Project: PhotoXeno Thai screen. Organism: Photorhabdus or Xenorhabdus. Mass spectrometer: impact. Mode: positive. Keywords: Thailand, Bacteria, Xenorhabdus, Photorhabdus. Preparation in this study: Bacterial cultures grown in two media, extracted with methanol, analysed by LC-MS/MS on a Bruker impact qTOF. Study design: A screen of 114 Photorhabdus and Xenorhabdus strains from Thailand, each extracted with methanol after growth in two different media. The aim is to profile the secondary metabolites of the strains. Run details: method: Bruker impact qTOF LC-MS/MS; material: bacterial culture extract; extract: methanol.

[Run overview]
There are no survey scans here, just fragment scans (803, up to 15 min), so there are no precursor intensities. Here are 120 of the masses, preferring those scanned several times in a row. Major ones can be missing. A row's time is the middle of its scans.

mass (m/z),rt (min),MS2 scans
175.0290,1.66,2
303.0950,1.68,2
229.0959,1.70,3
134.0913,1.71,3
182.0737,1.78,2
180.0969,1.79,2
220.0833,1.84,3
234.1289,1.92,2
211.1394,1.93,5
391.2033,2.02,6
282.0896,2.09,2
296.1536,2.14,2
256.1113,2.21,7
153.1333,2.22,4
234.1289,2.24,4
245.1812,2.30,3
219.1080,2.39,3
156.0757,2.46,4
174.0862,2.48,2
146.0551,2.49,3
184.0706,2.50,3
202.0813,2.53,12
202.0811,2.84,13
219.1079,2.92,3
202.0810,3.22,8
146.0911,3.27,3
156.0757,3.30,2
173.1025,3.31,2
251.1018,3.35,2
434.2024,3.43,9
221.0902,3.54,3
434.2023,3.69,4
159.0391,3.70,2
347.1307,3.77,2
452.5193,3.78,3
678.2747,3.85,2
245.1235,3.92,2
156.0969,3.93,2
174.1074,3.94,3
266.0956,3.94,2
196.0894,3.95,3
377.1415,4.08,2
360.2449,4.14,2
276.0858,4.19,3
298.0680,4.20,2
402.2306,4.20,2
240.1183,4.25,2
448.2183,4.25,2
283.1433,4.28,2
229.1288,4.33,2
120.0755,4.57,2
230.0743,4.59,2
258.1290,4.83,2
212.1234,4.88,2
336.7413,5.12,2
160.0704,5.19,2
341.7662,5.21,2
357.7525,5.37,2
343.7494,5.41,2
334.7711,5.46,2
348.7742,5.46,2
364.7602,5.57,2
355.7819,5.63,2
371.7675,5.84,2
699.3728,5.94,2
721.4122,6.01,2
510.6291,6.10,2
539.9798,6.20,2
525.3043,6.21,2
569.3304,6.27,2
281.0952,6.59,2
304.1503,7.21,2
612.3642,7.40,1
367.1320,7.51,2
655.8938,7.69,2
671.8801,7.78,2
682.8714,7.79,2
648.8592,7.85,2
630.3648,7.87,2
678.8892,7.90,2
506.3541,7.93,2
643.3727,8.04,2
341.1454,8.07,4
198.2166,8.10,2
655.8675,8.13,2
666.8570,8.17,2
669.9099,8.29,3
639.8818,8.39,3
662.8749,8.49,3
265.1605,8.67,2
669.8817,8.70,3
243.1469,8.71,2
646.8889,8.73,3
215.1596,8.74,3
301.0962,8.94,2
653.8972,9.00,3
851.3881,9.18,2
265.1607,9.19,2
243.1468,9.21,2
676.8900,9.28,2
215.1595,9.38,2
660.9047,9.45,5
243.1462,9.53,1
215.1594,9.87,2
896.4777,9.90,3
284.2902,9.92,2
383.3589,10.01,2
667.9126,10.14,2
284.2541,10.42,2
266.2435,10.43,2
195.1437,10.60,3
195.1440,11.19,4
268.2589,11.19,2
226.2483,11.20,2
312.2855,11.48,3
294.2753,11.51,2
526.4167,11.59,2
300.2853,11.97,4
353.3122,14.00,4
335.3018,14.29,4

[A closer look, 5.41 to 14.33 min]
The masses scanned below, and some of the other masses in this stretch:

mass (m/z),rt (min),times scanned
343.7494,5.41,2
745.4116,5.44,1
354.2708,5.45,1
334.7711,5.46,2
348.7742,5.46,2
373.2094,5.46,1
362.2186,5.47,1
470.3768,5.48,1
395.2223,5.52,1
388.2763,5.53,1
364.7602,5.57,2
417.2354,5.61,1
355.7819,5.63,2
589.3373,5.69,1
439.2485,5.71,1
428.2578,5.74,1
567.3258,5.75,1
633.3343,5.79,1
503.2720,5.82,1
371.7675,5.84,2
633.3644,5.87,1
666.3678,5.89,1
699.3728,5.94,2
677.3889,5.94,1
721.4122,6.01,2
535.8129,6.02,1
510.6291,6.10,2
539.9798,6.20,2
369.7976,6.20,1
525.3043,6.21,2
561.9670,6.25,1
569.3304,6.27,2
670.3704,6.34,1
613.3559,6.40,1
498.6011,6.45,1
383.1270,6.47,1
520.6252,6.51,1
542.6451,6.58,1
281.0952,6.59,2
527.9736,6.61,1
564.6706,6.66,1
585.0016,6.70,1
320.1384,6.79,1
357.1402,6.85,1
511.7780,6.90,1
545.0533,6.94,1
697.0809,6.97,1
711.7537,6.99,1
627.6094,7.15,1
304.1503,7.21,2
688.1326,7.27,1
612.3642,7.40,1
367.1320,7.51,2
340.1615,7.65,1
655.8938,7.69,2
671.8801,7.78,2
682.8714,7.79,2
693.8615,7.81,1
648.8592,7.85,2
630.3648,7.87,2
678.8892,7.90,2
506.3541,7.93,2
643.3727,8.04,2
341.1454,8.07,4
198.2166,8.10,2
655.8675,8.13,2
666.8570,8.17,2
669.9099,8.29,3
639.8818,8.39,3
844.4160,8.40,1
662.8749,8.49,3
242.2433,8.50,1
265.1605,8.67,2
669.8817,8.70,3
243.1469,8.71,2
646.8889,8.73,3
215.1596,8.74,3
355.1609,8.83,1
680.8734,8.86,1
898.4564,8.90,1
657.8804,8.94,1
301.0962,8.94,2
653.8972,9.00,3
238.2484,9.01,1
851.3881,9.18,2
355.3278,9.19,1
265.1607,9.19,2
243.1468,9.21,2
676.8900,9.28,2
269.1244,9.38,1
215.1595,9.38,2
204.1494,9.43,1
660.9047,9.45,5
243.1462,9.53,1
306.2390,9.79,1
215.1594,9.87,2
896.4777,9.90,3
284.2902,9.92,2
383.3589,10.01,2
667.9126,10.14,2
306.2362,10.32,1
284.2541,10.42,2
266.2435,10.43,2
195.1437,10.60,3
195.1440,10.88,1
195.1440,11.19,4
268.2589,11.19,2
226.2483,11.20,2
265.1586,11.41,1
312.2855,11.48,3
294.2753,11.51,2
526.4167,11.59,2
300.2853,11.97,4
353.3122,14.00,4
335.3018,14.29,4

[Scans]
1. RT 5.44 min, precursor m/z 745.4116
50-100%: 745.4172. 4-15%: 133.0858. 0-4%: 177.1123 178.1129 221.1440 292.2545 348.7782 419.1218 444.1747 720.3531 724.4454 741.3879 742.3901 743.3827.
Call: Tentative composition C32H66NaO17+. This ion alone may not settle the call.

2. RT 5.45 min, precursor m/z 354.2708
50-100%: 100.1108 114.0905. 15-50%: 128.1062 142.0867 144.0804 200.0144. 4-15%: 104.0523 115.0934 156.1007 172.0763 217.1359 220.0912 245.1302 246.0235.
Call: Low-mass fragments fit 100.1108 C6H14N+. Ranked ion formulas (unconfirmed): C19H36N3O3+, score 0.29. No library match.

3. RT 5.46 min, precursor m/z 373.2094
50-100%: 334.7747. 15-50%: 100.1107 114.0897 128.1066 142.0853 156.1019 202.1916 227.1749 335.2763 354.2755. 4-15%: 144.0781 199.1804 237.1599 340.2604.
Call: Low-mass fragments fit 100.1107 C6H14N+. No confident formula. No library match.

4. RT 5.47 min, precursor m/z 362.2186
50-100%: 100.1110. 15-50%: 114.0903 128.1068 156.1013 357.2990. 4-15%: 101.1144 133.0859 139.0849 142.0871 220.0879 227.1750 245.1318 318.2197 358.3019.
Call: Low-mass fragments fit 142.0871 C7H12NO2+, 100.1110 C6H14N+. No confident formula. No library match.

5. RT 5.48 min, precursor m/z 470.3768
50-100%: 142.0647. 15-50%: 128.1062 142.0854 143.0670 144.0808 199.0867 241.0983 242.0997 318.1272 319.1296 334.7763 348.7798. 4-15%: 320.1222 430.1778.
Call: No confident formula. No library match.

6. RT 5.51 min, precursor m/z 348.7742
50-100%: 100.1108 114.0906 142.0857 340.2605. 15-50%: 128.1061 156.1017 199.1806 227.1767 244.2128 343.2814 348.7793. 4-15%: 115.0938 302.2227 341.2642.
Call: Low-mass fragments fit 100.1108 C6H14N+. No confident formula. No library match.

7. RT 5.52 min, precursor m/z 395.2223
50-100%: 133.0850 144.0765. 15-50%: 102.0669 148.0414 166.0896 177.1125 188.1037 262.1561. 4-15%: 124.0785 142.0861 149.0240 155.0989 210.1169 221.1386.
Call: No confident formula. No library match.

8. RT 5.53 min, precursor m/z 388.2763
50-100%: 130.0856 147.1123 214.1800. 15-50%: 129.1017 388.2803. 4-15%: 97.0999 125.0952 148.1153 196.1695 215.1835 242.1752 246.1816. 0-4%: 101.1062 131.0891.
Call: C19H38N3O5+; most likely C19H37N3O5 as [M+H]+. No structure assigned. This scan alone may not settle the call. (p = 0.73).
Peak formulas, by exact mass: m/z 388.2803 C19H38N3O5+ (precursor); m/z 242.1752 C13H24NO3+; m/z 214.1800 C12H24NO2+; m/z 196.1695 C12H22NO+; m/z 147.1123 C6H15N2O2+; m/z 130.0856 C6H12NO2+; m/z 129.1017 C6H13N2O+; m/z 125.0952 C8H13O+; m/z 97.0999 C7H13+
Ranked candidates for C19H37N3O5 [M+H]+: CCCCCC(O)CC(=O)NC(C(=O)NC(CCCCN)C(=O)O)C(C)C (in silico) (0.14); none of these (0.86)

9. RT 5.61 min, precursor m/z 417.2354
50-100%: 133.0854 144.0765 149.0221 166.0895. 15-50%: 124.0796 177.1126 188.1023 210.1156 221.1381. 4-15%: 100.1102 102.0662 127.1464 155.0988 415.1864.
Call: C23H33N2O5+; most likely C23H32N2O5 as [M+H]+. No structure assigned. This scan alone may not settle the call. (p = 0.72).
Peak formulas, by exact mass: m/z 149.0221 C8H5O3+; m/z 127.1464 C9H19+; m/z 100.1102 C6H14N+

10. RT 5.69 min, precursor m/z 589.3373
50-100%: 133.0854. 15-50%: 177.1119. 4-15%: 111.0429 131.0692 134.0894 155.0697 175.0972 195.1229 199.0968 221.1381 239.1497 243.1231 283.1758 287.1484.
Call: Ranked ion formulas (unconfirmed): C33H49O9+, score 0.11. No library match.

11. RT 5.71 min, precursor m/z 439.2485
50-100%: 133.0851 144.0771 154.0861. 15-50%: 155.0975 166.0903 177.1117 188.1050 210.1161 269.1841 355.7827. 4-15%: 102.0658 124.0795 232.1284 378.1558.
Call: No confident formula. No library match.

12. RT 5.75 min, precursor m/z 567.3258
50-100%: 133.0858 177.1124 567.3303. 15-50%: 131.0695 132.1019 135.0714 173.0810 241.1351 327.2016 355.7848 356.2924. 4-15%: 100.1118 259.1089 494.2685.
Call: Low-mass fragments fit 100.1118 C6H14N+. No confident formula. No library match.

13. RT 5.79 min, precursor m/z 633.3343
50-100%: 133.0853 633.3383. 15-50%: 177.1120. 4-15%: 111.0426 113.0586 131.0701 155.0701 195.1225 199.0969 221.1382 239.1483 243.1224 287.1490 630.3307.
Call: Ranked ion formulas (unconfirmed): C38H49O8+, score 0.08. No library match.

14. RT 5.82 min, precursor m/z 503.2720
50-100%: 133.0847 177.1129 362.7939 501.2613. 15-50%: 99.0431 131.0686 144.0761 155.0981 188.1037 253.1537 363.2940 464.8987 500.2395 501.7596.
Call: No confident formula. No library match.

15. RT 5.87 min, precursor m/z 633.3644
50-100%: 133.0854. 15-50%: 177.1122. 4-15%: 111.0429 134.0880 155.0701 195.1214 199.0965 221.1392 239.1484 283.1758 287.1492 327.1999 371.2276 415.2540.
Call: Tentative composition C28H57O15+. This scan alone may not settle the call. (p = 0.71).
Peak formulas, by exact mass: m/z 415.2540 C18H39O10+; m/z 371.2276 C16H35O9+; m/z 327.1999 C14H31O8+; m/z 287.1492 C14H23O6+; m/z 283.1758 C12H27O7+; m/z 239.1484 C10H23O6+; m/z 199.0965 C10H15O4+; m/z 195.1214 C8H19O5+; m/z 155.0701 C8H11O3+; m/z 111.0429 C6H7O2+
Ranked candidates for C28H56O15 [M+H]+: COC(=O)CCOCCOCCOCCOCCOCCOCCOCCOCCOCCOCCOCCOCCO (0.27); CC(=O)OCCOCCOCCOCCOCCOCCOCCOCCOCCOCCOCCOCCOCCO (0.07); none of these (0.66)

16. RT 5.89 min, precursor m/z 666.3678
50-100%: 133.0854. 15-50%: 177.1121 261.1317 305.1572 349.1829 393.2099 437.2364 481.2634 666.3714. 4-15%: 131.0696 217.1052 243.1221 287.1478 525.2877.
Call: Ranked ion formulas (unconfirmed): C31H56NO14+, score 0.16. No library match.

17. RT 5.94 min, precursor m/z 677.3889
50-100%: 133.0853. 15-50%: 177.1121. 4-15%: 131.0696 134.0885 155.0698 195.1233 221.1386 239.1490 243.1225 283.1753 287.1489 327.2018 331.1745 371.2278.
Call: Ranked ion formulas (unconfirmed): C37H57O11+, score 0.15. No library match.

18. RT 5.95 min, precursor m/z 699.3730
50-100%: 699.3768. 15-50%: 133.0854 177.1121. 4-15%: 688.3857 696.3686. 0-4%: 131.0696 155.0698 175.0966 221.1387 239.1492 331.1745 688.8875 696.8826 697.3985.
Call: Ranked ion formulas (unconfirmed): C32H59O16+, score 0.16; C39H55O11+, score 0.11. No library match.

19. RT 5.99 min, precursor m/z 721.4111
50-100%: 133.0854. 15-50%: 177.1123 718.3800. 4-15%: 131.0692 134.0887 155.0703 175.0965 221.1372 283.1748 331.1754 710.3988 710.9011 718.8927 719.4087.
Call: Ranked ion formulas (unconfirmed): C32H66O15P+, score 0.15; C39H61O12+, score 0.09. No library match.

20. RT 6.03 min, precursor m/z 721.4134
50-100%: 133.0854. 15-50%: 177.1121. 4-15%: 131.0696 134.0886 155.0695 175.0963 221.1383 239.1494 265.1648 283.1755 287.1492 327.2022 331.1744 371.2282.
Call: Ranked ion formulas (unconfirmed): C39H61O12+, score 0.15. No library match.

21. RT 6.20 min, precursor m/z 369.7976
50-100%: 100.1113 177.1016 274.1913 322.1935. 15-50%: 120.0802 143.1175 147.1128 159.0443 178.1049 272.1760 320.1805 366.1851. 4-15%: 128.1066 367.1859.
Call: Low-mass fragments fit 100.1113 C6H14N+. No confident formula. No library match.

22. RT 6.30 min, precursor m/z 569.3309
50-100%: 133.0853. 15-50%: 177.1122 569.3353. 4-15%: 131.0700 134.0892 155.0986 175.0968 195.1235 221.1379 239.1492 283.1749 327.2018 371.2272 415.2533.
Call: Tentative composition C31H45N4O6+. This ion alone may not settle the call. (p = 0.55).
Peak formulas, by exact mass: m/z 569.3353 C31H45N4O6+ (precursor); m/z 283.1749 C13H23N4O3+

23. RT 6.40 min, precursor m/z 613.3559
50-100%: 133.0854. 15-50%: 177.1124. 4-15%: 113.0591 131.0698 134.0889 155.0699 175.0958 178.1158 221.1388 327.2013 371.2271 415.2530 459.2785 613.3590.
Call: Ranked ion formulas (unconfirmed): C32H53O11+, score 0.34. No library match.

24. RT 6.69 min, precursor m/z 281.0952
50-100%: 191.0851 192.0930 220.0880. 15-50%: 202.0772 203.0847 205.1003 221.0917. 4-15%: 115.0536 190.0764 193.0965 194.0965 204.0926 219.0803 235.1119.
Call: Probably not a sample metabolite as such: calcium adduct ion, CaC14H22OCl+. (p = 0.53)

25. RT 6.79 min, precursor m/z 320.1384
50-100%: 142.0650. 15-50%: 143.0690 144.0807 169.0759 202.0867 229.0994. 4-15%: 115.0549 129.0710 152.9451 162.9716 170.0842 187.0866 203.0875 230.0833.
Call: C19H18N3O2+; most likely C19H17N3O2 as [M+H]+. No structure assigned. (p = 0.86).
Peak formulas, by exact mass: m/z 229.0994 C18H13+; m/z 202.0867 C12H12NO2+; m/z 187.0866 C11H11N2O+; m/z 169.0759 C11H9N2+; m/z 142.0650 C10H8N+; m/z 129.0710 C10H9+; m/z 115.0549 C9H7+

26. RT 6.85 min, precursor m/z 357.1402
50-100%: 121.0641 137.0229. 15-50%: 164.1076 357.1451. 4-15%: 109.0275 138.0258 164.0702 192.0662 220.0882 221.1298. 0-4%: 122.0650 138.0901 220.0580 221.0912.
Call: C19H21N2O5+; most likely C19H20N2O5 as [M+H]+. No structure assigned. (p = 0.71).
Peak formulas, by exact mass: m/z 357.1451 C19H21N2O5+ (precursor); m/z 192.0662 C10H10NO3+; m/z 164.1076 C10H14NO+; m/z 164.0702 C9H10NO2+; m/z 137.0229 C7H5O3+; m/z 121.0641 C8H9O+; m/z 109.0275 C6H5O2+
Ranked candidates for C19H20N2O5 [M+H]+: CC1OC(c2cccc(O)c2O)=NC1C(=O)NCCc1ccc(O)cc1 (in silico) (0.14); none of these (0.86)

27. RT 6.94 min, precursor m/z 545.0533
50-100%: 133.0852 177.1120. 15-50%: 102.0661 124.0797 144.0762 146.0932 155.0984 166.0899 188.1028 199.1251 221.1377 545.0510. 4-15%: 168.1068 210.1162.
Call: Tentative composition C26H17N4O6S2+. This ion alone may not settle the call.

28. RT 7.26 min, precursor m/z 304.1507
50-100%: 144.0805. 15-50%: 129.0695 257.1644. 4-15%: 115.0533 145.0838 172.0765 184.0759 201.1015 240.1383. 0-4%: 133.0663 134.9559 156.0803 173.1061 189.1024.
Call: Tentative composition C17H22NO4+. (p = 0.57).
Peak formulas, by exact mass: m/z 240.1383 C16H18NO+; m/z 184.0759 C12H10NO+; m/z 172.0765 C11H10NO+; m/z 129.0695 C10H9+; m/z 115.0533 C9H7+
Ranked candidates for C17H21NO4 [M+H]+: diethyl 2-[(2-methyl-1H-indol-3-yl)methyl]propanedioate, CCOC(=O)C(Cc1c(C)[nH]c2ccccc12)C(=O)OCC (0.18); diethyl 2-[(1R)-1-(1H-indol-3-yl)ethyl]propanedioate, CCOC(=O)C(C(=O)OCC)C(C)c1c[nH]c2ccccc12 (0.04); none of these (0.78)

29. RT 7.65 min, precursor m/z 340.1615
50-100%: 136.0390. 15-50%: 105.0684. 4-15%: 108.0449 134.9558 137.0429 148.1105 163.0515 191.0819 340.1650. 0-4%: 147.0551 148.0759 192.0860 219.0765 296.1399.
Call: Ranked ion formulas (unconfirmed): C19H22N3O3+, score 0.08. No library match.

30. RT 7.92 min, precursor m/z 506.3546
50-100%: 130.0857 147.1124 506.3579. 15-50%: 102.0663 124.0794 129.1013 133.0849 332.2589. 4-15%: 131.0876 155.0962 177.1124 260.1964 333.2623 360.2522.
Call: C28H48N3O5+; most likely C28H47N3O5 as [M+H]+. No structure assigned. (p = 0.79).
Peak formulas, by exact mass: m/z 506.3579 C28H48N3O5+ (precursor); m/z 360.2522 C22H34NO3+; m/z 332.2589 C21H34NO2+; m/z 147.1124 C6H15N2O2+; m/z 130.0857 C6H12NO2+; m/z 129.1013 C6H13N2O+; m/z 102.0663 C3H8N3O+

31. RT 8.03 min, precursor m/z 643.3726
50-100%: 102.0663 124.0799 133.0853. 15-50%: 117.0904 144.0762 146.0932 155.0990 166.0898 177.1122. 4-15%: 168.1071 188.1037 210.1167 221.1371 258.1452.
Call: C33H51N6O7+; most likely C33H50N6O7 as [M+H]+. No structure assigned. This scan alone may not settle the call. (p = 0.85).
Peak formulas, by exact mass: m/z 210.1167 C5H16N5O4+; m/z 117.0904 C6H13O2+; m/z 102.0663 C3H8N3O+

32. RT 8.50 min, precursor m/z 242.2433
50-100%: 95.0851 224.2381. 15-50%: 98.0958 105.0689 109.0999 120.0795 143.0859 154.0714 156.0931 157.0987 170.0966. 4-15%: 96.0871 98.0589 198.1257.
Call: C15H32NO+; most likely C15H31NO as [M+H]+. No structure assigned. This scan alone may not settle the call. (p = 0.87).
Peak formulas, by exact mass: m/z 224.2381 C15H30N+; m/z 109.0999 C8H13+; m/z 98.0958 C6H12N+; m/z 95.0851 C7H11+

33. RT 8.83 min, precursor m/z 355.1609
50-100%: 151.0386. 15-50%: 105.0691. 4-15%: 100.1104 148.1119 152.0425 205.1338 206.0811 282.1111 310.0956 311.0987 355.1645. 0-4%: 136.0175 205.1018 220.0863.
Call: Ranked ion formulas (unconfirmed): C20H23N2O4+, score 0.16. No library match.

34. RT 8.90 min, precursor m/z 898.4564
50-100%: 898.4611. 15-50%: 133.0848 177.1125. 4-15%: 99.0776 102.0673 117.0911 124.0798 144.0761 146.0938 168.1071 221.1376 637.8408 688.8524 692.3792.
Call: Tentative composition C46H65N7NaO10+. This ion alone may not settle the call. (p = 0.67).
Peak formulas, by exact mass: m/z 898.4611 C46H65N7NaO10+ (precursor); m/z 117.0911 C6H13O2+

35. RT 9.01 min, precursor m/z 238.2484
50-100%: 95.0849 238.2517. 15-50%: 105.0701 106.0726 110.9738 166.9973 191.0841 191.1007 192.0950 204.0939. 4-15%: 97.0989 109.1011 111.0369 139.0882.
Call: Low-mass fragments fit 97.0989 C7H13+. No confident formula. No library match.

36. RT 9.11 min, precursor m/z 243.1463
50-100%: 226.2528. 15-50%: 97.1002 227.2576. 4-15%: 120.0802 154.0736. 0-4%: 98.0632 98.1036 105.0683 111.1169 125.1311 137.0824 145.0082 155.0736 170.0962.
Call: Tentative composition C15H19N2O+. This scan alone may not settle the call. Much of the strong signal is not assigned to this ion.

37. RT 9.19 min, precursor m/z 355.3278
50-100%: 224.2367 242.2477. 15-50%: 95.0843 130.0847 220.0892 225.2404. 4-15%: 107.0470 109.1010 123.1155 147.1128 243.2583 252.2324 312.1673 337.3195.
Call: Ranked ion formulas (unconfirmed): C21H43N2O2+, score 0.84. If right, neutral C21H42N2O2, [M+H]+. If C21H43N2O2+: assigned ions: 337.3195 C21H41N2O+, 252.2324 C16H30NO+, 242.2477 C15H32NO+, 224.2367 C15H30N+, 147.1128 C6H15N2O2+, 130.0847 C6H12NO2+, 123.1155 C9H15+, 109.1010 C8H13+, 107.0470 C7H7O+, 95.0843 C7H11+. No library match.

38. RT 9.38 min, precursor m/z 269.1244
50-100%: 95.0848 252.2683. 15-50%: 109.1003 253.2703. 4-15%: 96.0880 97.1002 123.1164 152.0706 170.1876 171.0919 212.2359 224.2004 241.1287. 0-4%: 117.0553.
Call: Low-mass fragments fit 97.1002 C7H13+. No confident formula. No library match.

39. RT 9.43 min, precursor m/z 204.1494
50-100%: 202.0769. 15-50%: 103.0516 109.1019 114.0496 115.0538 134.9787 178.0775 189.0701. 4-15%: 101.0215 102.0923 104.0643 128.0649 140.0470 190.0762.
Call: Low-mass fragments fit 109.1019 C8H13+. No confident formula. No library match.

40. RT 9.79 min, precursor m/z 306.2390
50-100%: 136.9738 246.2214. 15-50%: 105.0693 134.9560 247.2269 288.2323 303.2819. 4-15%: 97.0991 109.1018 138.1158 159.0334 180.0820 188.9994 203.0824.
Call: Tentative composition C19H32NO2+. (p = 0.74).
Peak formulas, by exact mass: m/z 288.2323 C19H30NO+; m/z 246.2214 C17H28N+; m/z 109.1018 C8H13+; m/z 105.0693 C8H9+; m/z 97.0991 C7H13+

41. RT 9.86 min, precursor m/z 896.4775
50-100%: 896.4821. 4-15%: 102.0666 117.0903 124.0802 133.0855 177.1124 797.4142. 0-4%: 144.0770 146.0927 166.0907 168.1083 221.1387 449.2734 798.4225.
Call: Tentative composition C47H67N7NaO9+. This scan alone may not settle the call. (p = 0.71).
Peak formulas, by exact mass: m/z 896.4821 C47H67N7NaO9+ (precursor); m/z 117.0903 C6H13O2+; m/z 102.0666 C3H8N3O+
Ranked candidates for C47H67N7O9 [M+Na]+: Xentrivalpeptide N, CCC(C)C1NC(=O)C(C(C)C)NC(=O)C2CCCN2C(=O)C(Cc2ccccc2)NC(=O)C(NC(=O)C(NC(=O)Cc2ccccc2)C(C)C)C(C)OC(=O)C(C(C)C)NC1=O (0.28); none of these (0.72)

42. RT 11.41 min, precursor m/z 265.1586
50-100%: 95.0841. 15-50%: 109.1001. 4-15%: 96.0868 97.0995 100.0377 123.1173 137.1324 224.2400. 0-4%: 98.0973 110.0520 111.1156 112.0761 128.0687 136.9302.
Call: Ranked ion formulas (unconfirmed): C19H21O+, score 0.84. If C19H21O+: assigned ions: 123.1173 C9H15+, 109.1001 C8H13+, 97.0995 C7H13+, 95.0841 C7H11+. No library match.

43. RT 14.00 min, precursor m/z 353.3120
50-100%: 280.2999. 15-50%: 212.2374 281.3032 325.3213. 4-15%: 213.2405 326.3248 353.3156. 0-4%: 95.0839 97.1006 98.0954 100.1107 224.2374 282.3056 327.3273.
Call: Ranked ion formulas (unconfirmed): C21H41N2O2+, score 0.64. If right, neutral C21H40N2O2, [M+H]+. If C21H41N2O2+: assigned ions: 325.3213 C20H41N2O+, 280.2999 C19H38N+, 212.2374 C14H30N+. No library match.

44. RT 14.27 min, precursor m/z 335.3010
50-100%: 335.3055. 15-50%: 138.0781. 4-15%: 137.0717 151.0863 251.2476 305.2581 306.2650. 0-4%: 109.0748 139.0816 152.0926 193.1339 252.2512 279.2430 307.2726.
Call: Losses from the precursor: C2H4 to 307.2726. Ranked ion formulas (unconfirmed): C21H39N2O+, score 0.16. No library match.

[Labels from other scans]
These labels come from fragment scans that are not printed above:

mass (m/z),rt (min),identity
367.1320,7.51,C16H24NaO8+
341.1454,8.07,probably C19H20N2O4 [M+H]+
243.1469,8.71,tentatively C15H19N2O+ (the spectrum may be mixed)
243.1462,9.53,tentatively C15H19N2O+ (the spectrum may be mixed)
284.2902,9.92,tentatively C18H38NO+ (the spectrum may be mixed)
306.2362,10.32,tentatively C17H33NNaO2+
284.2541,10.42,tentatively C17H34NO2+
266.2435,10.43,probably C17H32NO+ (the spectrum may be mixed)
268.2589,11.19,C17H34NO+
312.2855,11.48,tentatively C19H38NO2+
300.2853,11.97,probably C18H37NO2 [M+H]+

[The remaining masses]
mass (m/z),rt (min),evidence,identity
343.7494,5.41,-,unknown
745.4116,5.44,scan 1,tentatively C32H66NaO17+
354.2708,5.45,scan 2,unknown
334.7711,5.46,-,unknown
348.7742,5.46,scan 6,unknown
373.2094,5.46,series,"likely an ethoxylated polymer, in a series with steps of C2H4O"
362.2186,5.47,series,"likely an ethoxylated polymer, in a series with steps of C2H4O"
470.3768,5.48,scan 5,unknown
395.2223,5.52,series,"likely an ethoxylated polymer, in a series with steps of C2H4O"
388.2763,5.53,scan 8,probably C19H37N3O5 [M+H]+
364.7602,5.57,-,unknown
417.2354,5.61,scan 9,probably C23H32N2O5 [M+H]+
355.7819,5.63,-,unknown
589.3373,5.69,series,"likely an ethoxylated polymer, in a series with steps of C2H4O"
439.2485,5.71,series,"likely an ethoxylated polymer, in a series with steps of C2H4O"
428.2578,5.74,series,"likely an ethoxylated polymer, in a series with steps of C2H4O"
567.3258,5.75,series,"likely an ethoxylated polymer, in a series with steps of C2H4O"
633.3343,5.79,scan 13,unknown
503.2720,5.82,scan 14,unknown
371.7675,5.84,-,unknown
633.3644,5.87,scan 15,"tentatively C28H57O15+, in a PEG-type series, so probably a contaminant"
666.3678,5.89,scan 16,unknown
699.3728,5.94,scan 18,unknown
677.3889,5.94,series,"likely an ethoxylated polymer, in a series with steps of C2H4O"
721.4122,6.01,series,"likely an ethoxylated polymer, in a series with steps of C2H4O"
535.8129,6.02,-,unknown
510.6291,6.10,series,"likely an ethoxylated polymer, in a series with steps of C2H4O"
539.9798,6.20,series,"likely an ethoxylated polymer, in a series with steps of C2H4O"
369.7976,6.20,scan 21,unknown
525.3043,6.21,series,"likely an ethoxylated polymer, in a series with steps of C2H4O"
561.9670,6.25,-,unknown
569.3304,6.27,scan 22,tentatively C31H45N4O6+
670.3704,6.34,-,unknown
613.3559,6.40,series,"likely an ethoxylated polymer, in a series with steps of C2H4O"
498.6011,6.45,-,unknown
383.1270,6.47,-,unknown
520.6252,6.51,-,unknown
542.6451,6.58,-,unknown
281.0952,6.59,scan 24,probably a calcium adduct ion
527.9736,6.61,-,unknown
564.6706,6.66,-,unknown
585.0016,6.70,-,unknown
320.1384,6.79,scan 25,probably C19H17N3O2 [M+H]+
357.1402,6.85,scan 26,probably C19H20N2O5 [M+H]+
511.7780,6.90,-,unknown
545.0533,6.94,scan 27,tentatively C26H17N4O6S2+
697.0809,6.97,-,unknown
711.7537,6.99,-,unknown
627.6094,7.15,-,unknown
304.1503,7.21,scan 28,tentatively C17H22NO4+
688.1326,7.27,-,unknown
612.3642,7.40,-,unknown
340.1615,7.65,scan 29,unknown
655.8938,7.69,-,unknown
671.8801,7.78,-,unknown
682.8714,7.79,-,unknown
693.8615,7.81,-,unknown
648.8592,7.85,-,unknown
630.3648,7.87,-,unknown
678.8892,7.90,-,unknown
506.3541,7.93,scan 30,probably C28H47N3O5 [M+H]+
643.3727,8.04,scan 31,probably C33H50N6O7 [M+H]+
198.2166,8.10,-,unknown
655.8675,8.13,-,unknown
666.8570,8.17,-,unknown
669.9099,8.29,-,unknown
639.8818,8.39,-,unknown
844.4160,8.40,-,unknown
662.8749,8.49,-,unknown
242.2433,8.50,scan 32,probably C15H31NO [M+H]+
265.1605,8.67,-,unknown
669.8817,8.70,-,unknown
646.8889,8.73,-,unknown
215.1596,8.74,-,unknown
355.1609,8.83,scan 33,unknown
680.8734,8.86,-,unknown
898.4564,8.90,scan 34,tentatively C46H65N7NaO10+
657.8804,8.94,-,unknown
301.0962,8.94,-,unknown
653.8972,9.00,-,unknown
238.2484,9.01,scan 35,unknown
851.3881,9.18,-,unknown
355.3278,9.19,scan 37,unknown
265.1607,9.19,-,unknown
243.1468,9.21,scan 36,tentatively C15H19N2O+ (the spectrum may be mixed)
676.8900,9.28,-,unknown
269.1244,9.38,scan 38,unknown
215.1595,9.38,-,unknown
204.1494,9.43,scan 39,unknown
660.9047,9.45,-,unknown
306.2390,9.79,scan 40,tentatively C19H32NO2+
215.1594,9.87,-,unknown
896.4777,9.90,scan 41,tentatively C47H67N7NaO9+
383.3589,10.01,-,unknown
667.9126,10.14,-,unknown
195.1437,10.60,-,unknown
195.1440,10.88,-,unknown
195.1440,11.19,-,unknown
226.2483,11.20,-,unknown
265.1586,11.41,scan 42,unknown
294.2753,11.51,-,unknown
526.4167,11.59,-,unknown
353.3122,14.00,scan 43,unknown
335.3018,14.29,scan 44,unknown